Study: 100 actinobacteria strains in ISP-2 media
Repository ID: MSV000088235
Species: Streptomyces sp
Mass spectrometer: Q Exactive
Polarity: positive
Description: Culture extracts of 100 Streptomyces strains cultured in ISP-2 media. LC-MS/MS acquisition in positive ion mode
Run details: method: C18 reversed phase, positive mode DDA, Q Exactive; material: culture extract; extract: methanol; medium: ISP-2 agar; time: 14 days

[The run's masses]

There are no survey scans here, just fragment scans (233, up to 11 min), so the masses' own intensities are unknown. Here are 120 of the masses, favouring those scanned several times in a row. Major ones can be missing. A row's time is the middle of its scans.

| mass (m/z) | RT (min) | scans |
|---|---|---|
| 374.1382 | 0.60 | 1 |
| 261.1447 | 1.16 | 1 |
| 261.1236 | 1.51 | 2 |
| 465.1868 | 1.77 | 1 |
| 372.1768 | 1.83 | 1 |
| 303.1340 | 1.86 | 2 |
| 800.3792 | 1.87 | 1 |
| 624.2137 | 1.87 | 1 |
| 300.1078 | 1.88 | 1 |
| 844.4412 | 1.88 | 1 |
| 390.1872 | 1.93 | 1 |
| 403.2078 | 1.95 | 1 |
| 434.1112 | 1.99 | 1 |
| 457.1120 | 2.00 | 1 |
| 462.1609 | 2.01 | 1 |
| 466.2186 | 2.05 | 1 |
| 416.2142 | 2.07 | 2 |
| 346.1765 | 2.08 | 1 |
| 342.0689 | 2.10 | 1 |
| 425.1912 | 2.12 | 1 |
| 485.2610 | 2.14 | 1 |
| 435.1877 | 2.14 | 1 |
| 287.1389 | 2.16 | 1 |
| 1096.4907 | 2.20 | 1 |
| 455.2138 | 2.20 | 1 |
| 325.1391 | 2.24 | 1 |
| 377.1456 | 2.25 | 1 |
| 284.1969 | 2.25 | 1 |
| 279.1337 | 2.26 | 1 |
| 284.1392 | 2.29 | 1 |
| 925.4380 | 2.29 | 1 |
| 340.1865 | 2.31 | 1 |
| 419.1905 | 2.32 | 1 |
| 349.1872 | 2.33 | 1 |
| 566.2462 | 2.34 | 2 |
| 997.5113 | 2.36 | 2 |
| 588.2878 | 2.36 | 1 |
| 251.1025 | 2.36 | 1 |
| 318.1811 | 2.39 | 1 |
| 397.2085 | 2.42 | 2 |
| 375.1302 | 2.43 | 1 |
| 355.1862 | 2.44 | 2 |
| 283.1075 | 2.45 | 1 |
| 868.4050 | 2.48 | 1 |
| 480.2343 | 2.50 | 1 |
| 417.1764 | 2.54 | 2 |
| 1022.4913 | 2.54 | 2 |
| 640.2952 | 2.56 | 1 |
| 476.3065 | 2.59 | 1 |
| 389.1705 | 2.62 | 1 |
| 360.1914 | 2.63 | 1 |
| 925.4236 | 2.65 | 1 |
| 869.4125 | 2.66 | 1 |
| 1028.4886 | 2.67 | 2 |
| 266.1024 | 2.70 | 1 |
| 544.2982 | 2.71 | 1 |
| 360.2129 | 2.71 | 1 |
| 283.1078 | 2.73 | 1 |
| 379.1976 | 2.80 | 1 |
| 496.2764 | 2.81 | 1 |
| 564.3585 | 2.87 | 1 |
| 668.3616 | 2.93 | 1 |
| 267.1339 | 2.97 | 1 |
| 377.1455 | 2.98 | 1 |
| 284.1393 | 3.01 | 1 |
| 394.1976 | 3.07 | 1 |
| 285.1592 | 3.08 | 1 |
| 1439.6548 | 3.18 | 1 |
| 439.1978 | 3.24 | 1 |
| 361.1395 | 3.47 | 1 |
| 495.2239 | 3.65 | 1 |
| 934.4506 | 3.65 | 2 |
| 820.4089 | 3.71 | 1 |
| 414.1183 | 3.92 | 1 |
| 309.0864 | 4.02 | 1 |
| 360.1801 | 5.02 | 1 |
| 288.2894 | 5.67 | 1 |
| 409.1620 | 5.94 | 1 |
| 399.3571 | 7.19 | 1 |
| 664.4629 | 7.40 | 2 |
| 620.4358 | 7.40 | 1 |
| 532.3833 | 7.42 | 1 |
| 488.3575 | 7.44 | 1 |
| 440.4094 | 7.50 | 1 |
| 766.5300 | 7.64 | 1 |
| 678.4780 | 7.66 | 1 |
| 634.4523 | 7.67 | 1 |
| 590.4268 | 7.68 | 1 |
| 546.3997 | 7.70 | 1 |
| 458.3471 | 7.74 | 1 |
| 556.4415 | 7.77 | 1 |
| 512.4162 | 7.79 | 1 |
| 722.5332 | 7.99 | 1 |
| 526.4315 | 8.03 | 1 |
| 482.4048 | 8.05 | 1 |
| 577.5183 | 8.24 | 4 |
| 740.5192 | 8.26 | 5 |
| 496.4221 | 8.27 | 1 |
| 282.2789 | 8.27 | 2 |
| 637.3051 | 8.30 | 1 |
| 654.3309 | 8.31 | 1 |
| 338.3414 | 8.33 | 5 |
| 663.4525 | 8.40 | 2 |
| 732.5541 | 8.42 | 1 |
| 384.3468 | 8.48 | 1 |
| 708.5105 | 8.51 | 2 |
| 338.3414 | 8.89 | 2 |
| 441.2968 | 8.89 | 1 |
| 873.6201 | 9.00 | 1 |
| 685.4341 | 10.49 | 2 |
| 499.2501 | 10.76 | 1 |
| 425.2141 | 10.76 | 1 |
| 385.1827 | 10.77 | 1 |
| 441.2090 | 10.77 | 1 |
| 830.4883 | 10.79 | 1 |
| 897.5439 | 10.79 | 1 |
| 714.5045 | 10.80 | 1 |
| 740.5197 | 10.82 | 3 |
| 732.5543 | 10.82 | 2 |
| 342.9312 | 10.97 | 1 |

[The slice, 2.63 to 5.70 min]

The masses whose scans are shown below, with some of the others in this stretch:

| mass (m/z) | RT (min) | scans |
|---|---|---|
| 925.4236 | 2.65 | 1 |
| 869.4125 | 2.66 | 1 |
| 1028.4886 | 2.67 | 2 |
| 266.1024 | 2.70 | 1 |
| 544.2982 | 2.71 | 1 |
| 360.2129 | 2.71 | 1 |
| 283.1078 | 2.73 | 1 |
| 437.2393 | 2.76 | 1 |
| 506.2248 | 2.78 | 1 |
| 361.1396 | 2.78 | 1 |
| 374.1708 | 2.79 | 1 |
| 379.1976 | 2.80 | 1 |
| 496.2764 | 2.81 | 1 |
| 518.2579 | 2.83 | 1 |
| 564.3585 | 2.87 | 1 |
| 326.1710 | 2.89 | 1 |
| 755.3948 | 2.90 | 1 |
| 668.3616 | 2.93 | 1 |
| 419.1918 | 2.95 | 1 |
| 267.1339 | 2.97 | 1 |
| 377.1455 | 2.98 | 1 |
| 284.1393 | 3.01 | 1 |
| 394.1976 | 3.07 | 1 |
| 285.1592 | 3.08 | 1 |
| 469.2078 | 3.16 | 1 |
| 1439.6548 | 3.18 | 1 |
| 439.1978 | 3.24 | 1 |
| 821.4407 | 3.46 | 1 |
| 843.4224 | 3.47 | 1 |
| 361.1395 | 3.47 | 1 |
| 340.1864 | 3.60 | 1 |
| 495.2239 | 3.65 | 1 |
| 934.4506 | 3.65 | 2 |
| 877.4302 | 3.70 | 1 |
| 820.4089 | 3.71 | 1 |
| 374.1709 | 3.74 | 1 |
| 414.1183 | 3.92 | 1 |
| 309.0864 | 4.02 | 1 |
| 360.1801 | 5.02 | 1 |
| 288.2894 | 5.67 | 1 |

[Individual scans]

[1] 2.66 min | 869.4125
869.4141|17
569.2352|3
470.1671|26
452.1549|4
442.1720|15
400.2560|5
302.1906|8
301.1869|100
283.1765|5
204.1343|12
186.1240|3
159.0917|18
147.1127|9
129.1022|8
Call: Best ion formula, uncertain: C40H57N10O12+.
Peaks:
- 869.4141 = C40H57N10O12+ precursor
- 204.1343 = C8H18N3O3+
- 159.0917 = C10H11N2+
- 147.1127 = C6H15N2O2+
- 129.1022 = C6H13N2O+
Possible structures for C40H56N10O12 [M+H]+ (probability):
- CC(C)C(NC(=O)C(Cc1c[nH]c2ccccc12)NC(=O)CNC(=O)C(CC(=O)O)NC(=O)C1CCC(=O)N1)C(=O)N1CCCC1C(=O)NCC(=O)NC(CCCCN)C(=O)O (in silico): 0.13
- something else: 0.87

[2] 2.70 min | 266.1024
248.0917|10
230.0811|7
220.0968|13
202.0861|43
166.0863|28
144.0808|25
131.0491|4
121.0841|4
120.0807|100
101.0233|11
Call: Likely N-succinyl-phenylalanine, O=C(O)CCC(=O)NC(Cc1ccccc1)C(=O)O (C13H15NO5, [M+H]+). Likely class: Carboxylic acids and derivatives.
Peaks:
- 248.0917 = C13H14NO4+ (H2O lost)
- 230.0811 = C13H12NO3+ (2 H2O lost)
- 220.0968 = C12H14NO3+ (CH2O2 lost)
- 202.0861 = C12H12NO2+ (CH2O2 + H2O lost)
- 166.0863 = C9H12NO2+
- 144.0808 = C10H10N+
- 120.0807 = C8H10N+ phenylalanine immonium
- 101.0233 = C4H5O3+
Possible structures for C13H15NO5 [M+H]+ (probability):
- N-succinyl-phenylalanine, O=C(O)CCC(=O)NC(Cc1ccccc1)C(=O)O: 0.74
- something else: 0.26

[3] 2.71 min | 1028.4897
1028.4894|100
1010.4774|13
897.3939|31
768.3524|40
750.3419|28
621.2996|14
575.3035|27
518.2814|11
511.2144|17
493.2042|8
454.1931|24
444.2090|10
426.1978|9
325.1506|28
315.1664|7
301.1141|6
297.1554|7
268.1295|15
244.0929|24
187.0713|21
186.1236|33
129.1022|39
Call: Precursor loses H2O to 1010.4774.

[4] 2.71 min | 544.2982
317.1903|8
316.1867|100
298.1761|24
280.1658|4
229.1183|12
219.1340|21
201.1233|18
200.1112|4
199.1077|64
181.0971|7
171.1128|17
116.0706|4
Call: Best ion formula, uncertain: C24H42N5O9+.
Peaks:
- 316.1867 = C14H26N3O5+
- 298.1761 = C14H24N3O4+
- 280.1658 = C14H22N3O3+
- 229.1183 = C10H17N2O4+
- 219.1340 = C9H19N2O4+
- 201.1233 = C9H17N2O3+
- 199.1077 = C9H15N2O3+
- 181.0971 = C9H13N2O2+
- 171.1128 = C8H15N2O2+

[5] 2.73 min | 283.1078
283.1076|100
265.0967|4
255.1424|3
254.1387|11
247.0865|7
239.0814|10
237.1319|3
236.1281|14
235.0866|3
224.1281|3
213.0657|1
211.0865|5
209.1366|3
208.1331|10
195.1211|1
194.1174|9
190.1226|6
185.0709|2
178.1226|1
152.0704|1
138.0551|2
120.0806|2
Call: Likely formula C16H14N2O3 ([M+H]+, ion C16H15N2O3+).

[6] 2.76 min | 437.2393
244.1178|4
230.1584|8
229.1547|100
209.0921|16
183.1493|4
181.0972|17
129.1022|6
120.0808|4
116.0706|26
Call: Likely formula C21H32N4O6 ([M+H]+, ion C21H33N4O6+). Likely class: Polypeptides.
Peaks:
- 244.1178 = C11H18NO5+
- 229.1547 = C11H21N2O3+
- 209.0921 = C10H13N2O3+
- 183.1493 = C10H19N2O+
- 181.0972 = C9H13N2O2+
- 129.1022 = C6H13N2O+
- 116.0706 = C5H10NO2+

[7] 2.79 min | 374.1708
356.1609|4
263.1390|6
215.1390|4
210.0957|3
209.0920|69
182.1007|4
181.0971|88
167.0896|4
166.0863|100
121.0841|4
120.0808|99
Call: Likely formula C19H23N3O5 ([M+H]+, ion C19H24N3O5+).
Peaks:
- 263.1390 = C14H19N2O3+
- 215.1390 = C10H19N2O3+
- 209.0920 = C10H13N2O3+
- 181.0971 = C9H13N2O2+
- 166.0863 = C9H12NO2+
- 120.0808 = C8H10N+
Possible structures for C19H23N3O5 [M+H]+ (probability):
- O=C1CCC(C(=O)N2CCCC2C(=O)NC(Cc2ccccc2)C(=O)O)N1 (in silico): 0.12
- O=C1CCC(C(=O)NC(Cc2ccccc2)C(=O)N2CCCC2C(=O)O)N1: 0.05
- something else: 0.83

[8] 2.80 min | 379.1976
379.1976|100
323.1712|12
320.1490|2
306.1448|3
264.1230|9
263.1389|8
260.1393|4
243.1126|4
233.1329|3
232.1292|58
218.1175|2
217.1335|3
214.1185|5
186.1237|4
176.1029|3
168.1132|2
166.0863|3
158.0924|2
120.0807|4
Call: Best ion formula, uncertain: C18H27N4O5+.
Peaks:
- 379.1976 = C18H27N4O5+ precursor
- 323.1712 = C15H23N4O4+ (C3H4O lost)
- 306.1448 = C15H20N3O4+ (C3H7NO lost)
- 264.1230 = C14H18NO4+
- 263.1389 = C14H19N2O3+
- 260.1393 = C14H18N3O2+
- 243.1126 = C14H15N2O2+
- 232.1292 = C9H18N3O4+
- 217.1335 = C13H17N2O+
- 214.1185 = C9H16N3O3+
- 186.1237 = C8H16N3O2+
- 176.1029 = C6H14N3O3+
- 166.0863 = C9H12NO2+
- 120.0807 = C8H10N+

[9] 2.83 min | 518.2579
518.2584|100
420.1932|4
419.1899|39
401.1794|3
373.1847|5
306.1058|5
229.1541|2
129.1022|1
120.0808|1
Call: Likely formula C23H37N5O7 ([M+Na]+, ion C23H37N5NaO7+). Likely class: Polypeptides.
Peaks:
- 518.2584 = C23H37N5NaO7+ precursor
- 419.1899 = C18H28N4NaO6+ (C5H9NO lost)
- 401.1794 = C18H26N4NaO5+
- 373.1847 = C17H26N4NaO4+
Possible structures for C23H37N5O7 [M+Na]+ (probability):
- CC(C)CC(NC(=O)C1CCCN1C(=O)CNC(=O)C1CCC(=O)N1)C(=O)NC(C(=O)O)C(C)C (in silico): 0.06
- CCC(C)C(NC(=O)C1CCCN1C(=O)CNC(=O)C1CCC(=O)N1)C(=O)NC(C(=O)O)C(C)C (in silico): 0.06
- something else: 0.88

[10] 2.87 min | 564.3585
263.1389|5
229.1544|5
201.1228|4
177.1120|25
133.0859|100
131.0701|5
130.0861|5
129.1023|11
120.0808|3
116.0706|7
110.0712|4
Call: Likely dodecaethylene glycol, OCCOCCOCCOCCOCCOCCOCCOCCOCCOCCOCCOCCO (C24H50O13, [M+NH4]+). Likely class: Organooxygen compounds.
Peaks:
- 177.1120 = C8H17O4+
- 133.0859 = C6H13O3+
- 131.0701 = C6H11O3+
Possible structures for C24H50O13 [M+NH4]+ (probability):
- dodecaethylene glycol, OCCOCCOCCOCCOCCOCCOCCOCCOCCOCCOCCOCCO: 0.87
- something else: 0.13

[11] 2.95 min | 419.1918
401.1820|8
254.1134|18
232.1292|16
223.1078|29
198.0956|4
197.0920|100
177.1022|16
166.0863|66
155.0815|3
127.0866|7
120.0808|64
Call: Likely formula C20H26N4O6 ([M+H]+, ion C20H27N4O6+).
Peaks:
- 401.1820 = C20H25N4O5+ (H2O lost)
- 254.1134 = C11H16N3O4+
- 232.1292 = C9H18N3O4+
- 223.1078 = C11H15N2O3+
- 197.0920 = C9H13N2O3+
- 177.1022 = C10H13N2O+
- 166.0863 = C9H12NO2+
- 127.0866 = C6H11N2O+
- 120.0808 = C8H10N+

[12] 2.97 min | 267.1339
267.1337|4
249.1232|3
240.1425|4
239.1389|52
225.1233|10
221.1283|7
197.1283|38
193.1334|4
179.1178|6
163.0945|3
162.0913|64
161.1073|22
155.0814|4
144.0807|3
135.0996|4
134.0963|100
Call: Likely formula C13H18N2O4 ([M+H]+, ion C13H19N2O4+).
Peaks:
- 267.1337 = C13H19N2O4+ precursor
- 239.1389 = C12H19N2O3+ (CO lost)
- 225.1233 = C11H17N2O3+ (C2H2O lost)
- 221.1283 = C12H17N2O2+ (CH2O2 lost)
- 197.1283 = C10H17N2O2+ (C3H2O2 lost)
- 193.1334 = C11H17N2O+ (C2H2O3 lost)
- 179.1178 = C10H15N2O+ (C3H4O3 lost)
- 162.0913 = C10H12NO+
- 161.1073 = C10H13N2+
- 134.0963 = C9H12N+
Possible structures for C13H18N2O4 [M+H]+ (probability):
- CC(=O)NC(CCCCn1cccc1C=O)C(=O)O (in silico): 0.19
- something else: 0.81

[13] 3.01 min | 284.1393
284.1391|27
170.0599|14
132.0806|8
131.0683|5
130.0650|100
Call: [M+H]+ of cyclo(L-Trp-L-Pro) (C16H17N3O2); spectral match. O=C1NC(Cc2c[nH]c3ccccc23)C(=O)N2CCCC12.
Peaks:
- 284.1391 = C16H18N3O2+ precursor
- 170.0599 = C11H8NO+
- 132.0806 = C9H10N+
- 130.0650 = C9H8N+ indolylmethyl (quinolinium)

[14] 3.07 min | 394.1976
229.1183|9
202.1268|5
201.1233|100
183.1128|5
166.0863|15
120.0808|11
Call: Likely formula C19H27N3O6 ([M+H]+, ion C19H28N3O6+). Likely class: Polypeptides.
Peaks:
- 229.1183 = C10H17N2O4+
- 201.1233 = C9H17N2O3+
- 183.1128 = C9H15N2O2+
- 166.0863 = C9H12NO2+
- 120.0808 = C8H10N+

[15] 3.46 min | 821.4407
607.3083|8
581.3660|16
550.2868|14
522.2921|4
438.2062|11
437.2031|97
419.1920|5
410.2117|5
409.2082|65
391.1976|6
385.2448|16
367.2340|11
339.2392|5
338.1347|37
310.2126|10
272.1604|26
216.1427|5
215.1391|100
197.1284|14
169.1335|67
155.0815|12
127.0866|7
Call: Likely formula C38H60N8O12 ([M+H]+, ion C38H61N8O12+). Likely class: Polypeptides.
Peaks:
- 310.2126 = C16H28N3O3+
- 215.1391 = C10H19N2O3+
- 197.1284 = C10H17N2O2+
- 169.1335 = C9H17N2O+
- 155.0815 = C7H11N2O2+
- 127.0866 = C6H11N2O+
Possible structures for C38H60N8O12 [M+H]+ (probability):
- CC(C)CC(NC(=O)C(NC(=O)C1CCCN1C(=O)C(CCC(=O)O)NC(=O)C1CCC(=O)N1)C(C)C)C(=O)NCC(=O)N1CCCC1C(=O)NC(C(=O)O)C(C)C (in silico): 0.20
- something else: 0.80

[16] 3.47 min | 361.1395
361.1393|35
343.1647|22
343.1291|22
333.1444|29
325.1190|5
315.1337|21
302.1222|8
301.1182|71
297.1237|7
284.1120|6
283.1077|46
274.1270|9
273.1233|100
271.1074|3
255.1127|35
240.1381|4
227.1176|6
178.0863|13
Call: Likely formula C18H20N2O6 ([M+H]+, ion C18H21N2O6+).
Peaks:
- 361.1393 = C18H21N2O6+ precursor
- 343.1291 = C18H19N2O5+ (H2O lost)
- 333.1444 = C17H21N2O5+ (CO lost)
- 325.1190 = C18H17N2O4+ (2 H2O lost)
- 315.1337 = C17H19N2O4+ (CH2O2 lost)
- 301.1182 = C16H17N2O4+ (C2H4O2 lost)
- 297.1237 = C17H17N2O3+ (CH2O2 + H2O lost)
- 283.1077 = C16H15N2O3+ (C2H6O3 lost)
- 273.1233 = C15H17N2O3+ (C3H4O3 lost)
- 255.1127 = C15H15N2O2+
- 240.1381 = C16H18NO+
- 227.1176 = C14H15N2O+
- 178.0863 = C10H12NO2+
Possible structures for C18H20N2O6 [M+H]+ (probability):
- CC1=C(CCC(=O)O)C(=Cc2[nH]c(C=O)c(C)c2CCC(=O)O)NC1=O (in silico): 0.09
- Cc1c(-c2[nH]c(C=O)c(CCC(=O)O)c2C)[nH]c(C=O)c1CCC(=O)O (in silico): 0.03
- Cc1c(C=O)[nH]c(-c2[nH]c(C=O)c(C)c2CCC(=O)O)c1CCC(=O)O (in silico): 0.03
- something else: 0.85

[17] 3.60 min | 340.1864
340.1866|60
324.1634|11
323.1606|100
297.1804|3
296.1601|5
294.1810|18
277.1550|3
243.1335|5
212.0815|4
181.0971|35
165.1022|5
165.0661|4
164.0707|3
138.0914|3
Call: Likely formula C16H25N3O5 ([M+H]+, ion C16H26N3O5+).
Peaks:
- 340.1866 = C16H26N3O5+ precursor
- 323.1606 = C16H23N2O5+ (NH3 lost)
- 296.1601 = C14H22N3O4+ (C2H4O lost)
- 294.1810 = C15H24N3O3+ (CH2O2 lost)
- 243.1335 = C11H19N2O4+ (C5H7NO lost)
- 181.0971 = C9H13N2O2+
- 165.1022 = C9H13N2O+

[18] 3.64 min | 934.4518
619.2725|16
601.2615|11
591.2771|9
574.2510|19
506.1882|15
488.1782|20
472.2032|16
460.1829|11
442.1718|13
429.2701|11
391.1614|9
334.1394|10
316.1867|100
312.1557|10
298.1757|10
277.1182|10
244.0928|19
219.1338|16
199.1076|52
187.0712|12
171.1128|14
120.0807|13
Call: By mass alone: 120.0807 C8H10N+.

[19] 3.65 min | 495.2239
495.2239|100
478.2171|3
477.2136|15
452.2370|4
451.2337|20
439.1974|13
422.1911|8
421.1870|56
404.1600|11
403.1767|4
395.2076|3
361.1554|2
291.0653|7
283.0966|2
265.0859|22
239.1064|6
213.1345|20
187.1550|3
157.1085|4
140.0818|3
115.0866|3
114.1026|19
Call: Best ion formula, uncertain: C26H31N4O6+.
Peaks:
- 495.2239 = C26H31N4O6+ precursor
- 477.2136 = C26H29N4O5+ (H2O lost)
- 451.2337 = C25H31N4O4+ (CO2 lost)
- 439.1974 = C23H27N4O5+ (C3H4O lost)
- 421.1870 = C23H25N4O4+ (C3H6O2 lost)
- 404.1600 = C23H22N3O4+ (C3H9NO2 lost)
- 403.1767 = C23H23N4O3+ (C3H8O3 lost)
- 395.2076 = C22H27N4O3+
- 291.0653 = C18H11O4+
- 265.0859 = C17H13O3+
- 239.1064 = C16H15O2+
- 213.1345 = C9H17N4O2+
- 187.1550 = C8H19N4O+
- 157.1085 = C6H13N4O+
- 140.0818 = C6H10N3O+
- 115.0866 = C5H11N2O+
- 114.1026 = C5H12N3+

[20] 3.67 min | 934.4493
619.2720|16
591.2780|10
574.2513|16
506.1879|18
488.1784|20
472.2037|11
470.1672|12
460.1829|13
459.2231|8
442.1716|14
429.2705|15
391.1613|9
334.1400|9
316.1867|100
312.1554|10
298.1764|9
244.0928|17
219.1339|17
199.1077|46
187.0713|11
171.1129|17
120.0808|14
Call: By mass alone: 120.0808 C8H10N+.

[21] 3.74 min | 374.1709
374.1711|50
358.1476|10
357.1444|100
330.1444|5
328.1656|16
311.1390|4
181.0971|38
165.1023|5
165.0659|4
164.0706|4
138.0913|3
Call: Ion formula C19H24N3O5+; adduct and structure open.
Peaks:
- 374.1711 = C19H24N3O5+ precursor
- 357.1444 = C19H21N2O5+ (NH3 lost)
- 330.1444 = C17H20N3O4+ (C2H4O lost)
- 328.1656 = C18H22N3O3+ (CH2O2 lost)
- 311.1390 = C18H19N2O3+ (CH5NO2 lost)
- 181.0971 = C9H13N2O2+
- 165.1023 = C9H13N2O+
- 164.0706 = C9H10NO2+

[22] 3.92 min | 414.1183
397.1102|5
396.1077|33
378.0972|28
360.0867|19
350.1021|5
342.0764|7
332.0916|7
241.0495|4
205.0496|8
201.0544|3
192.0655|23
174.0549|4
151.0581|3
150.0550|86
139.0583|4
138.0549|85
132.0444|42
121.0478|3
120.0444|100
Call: Best ion formula, uncertain: C21H20NO8+.
Peaks:
- 396.1077 = C21H18NO7+ (H2O lost)
- 378.0972 = C21H16NO6+ (2 H2O lost)
- 360.0867 = C21H14NO5+ (3 H2O lost)
- 350.1021 = C20H16NO5+ (CH2O2 + H2O lost)
- 342.0764 = C21H12NO4+
- 332.0916 = C20H14NO4+
- 241.0495 = C14H9O4+
- 205.0496 = C11H9O4+
- 192.0655 = C10H10NO3+
- 174.0549 = C10H8NO2+
- 150.0550 = C8H8NO2+
- 138.0549 = C7H8NO2+
- 132.0444 = C8H6NO+
- 120.0444 = C7H6NO+

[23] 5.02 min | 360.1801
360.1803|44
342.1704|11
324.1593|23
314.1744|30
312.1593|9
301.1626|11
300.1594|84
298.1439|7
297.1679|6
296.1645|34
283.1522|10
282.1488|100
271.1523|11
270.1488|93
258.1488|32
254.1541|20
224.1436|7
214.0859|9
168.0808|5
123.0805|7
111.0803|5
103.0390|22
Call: Likely formula C20H25NO5 ([M+H]+, ion C20H26NO5+).
Peaks:
- 360.1803 = C20H26NO5+ precursor
- 342.1704 = C20H24NO4+ (H2O lost)
- 324.1593 = C20H22NO3+ (2 H2O lost)
- 314.1744 = C19H24NO3+ (CH2O2 lost)
- 312.1593 = C19H22NO3+ (CH4O2 lost)
- 300.1594 = C18H22NO3+ (C2H4O2 lost)
- 298.1439 = C18H20NO3+ (C2H6O2 lost)
- 296.1645 = C19H22NO2+ (CH2O2 + H2O lost)
- 282.1488 = C18H20NO2+ (C2H6O3 lost)
- 270.1488 = C17H20NO2+ (C3H6O3 lost)
- 258.1488 = C16H20NO2+
- 254.1541 = C17H20NO+
- 224.1436 = C16H18N+
- 214.0859 = C13H12NO2+
- 168.0808 = C12H10N+
- 123.0805 = C8H11O+
- 111.0803 = C7H11O+
- 103.0390 = C4H7O3+

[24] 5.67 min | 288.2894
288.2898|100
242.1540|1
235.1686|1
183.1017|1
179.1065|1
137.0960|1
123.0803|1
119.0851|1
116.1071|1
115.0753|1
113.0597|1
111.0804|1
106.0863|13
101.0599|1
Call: Ion formula C17H38NO2+; adduct and structure open. Likely class: Fatty Acyls.
Peaks:
- 288.2898 = C17H38NO2+ precursor
- 115.0753 = C6H11O2+
- 111.0804 = C7H11O+
- 101.0599 = C5H9O2+

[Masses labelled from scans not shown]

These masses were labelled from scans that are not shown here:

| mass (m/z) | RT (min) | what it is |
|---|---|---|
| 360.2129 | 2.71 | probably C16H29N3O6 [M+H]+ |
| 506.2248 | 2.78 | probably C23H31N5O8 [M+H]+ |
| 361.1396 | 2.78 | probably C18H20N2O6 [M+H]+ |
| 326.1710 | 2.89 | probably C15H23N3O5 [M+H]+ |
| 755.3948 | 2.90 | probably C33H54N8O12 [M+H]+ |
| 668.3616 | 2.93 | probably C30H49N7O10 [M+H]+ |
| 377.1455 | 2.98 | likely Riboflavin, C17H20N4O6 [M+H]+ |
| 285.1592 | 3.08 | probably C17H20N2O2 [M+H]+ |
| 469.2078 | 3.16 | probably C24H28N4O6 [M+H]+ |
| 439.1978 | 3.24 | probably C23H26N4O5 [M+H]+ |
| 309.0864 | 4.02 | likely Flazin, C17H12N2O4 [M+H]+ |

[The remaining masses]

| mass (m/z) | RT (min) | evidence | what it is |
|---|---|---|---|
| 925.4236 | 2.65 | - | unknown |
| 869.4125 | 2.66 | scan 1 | tentatively C40H57N10O12+ |
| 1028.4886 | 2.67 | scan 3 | unknown |
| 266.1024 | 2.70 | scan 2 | likely N-succinyl-phenylalanine, C13H15NO5 [M+H]+ |
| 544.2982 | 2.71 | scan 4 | tentatively C24H42N5O9+ |
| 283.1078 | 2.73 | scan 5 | probably C16H14N2O3 [M+H]+ |
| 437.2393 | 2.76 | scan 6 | probably C21H32N4O6 [M+H]+ |
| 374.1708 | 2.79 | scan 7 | probably C19H23N3O5 [M+H]+ |
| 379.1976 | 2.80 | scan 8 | tentatively C18H27N4O5+ |
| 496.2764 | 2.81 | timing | probably [M+H]+ of the molecule that gives 518.2579 (C23H37N5O7) |
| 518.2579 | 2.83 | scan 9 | probably C23H37N5O7 [M+Na]+ |
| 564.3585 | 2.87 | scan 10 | likely dodecaethylene glycol, C24H50O13 [M+NH4]+, usually a lab contaminant |
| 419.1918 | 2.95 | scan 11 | probably C20H26N4O6 [M+H]+ |
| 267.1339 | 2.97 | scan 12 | probably C13H18N2O4 [M+H]+ |
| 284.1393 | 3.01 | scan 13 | putatively cyclo(L-Trp-L-Pro), C16H17N3O2 [M+H]+ |
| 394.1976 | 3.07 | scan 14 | probably C19H27N3O6 [M+H]+ |
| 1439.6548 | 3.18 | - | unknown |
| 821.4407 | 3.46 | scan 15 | probably C38H60N8O12 [M+H]+ |
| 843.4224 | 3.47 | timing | probably [M+Na]+ of the molecule that gives 821.4407 (C38H60N8O12) |
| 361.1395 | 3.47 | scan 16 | probably C18H20N2O6 [M+H]+ |
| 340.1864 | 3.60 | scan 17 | probably C16H25N3O5 [M+H]+ |
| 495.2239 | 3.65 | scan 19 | tentatively C26H31N4O6+ |
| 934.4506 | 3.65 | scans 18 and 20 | unknown |
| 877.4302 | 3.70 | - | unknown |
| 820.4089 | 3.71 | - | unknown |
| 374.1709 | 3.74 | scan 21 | C19H24N3O5+ |
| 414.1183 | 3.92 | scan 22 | tentatively C21H20NO8+ |
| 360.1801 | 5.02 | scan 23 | probably C20H25NO5 [M+H]+ |
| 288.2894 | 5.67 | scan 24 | C17H38NO2+ |

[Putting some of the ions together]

- At 2.83 min, 2 masses probably come from one molecule, C23H37N5O7: 518.2579 [M+Na]+ and 496.2764 [M+H]+.
- At 3.46 min, 2 masses probably come from one molecule, C38H60N8O12: 821.4407 [M+H]+ and 843.4224 [M+Na]+.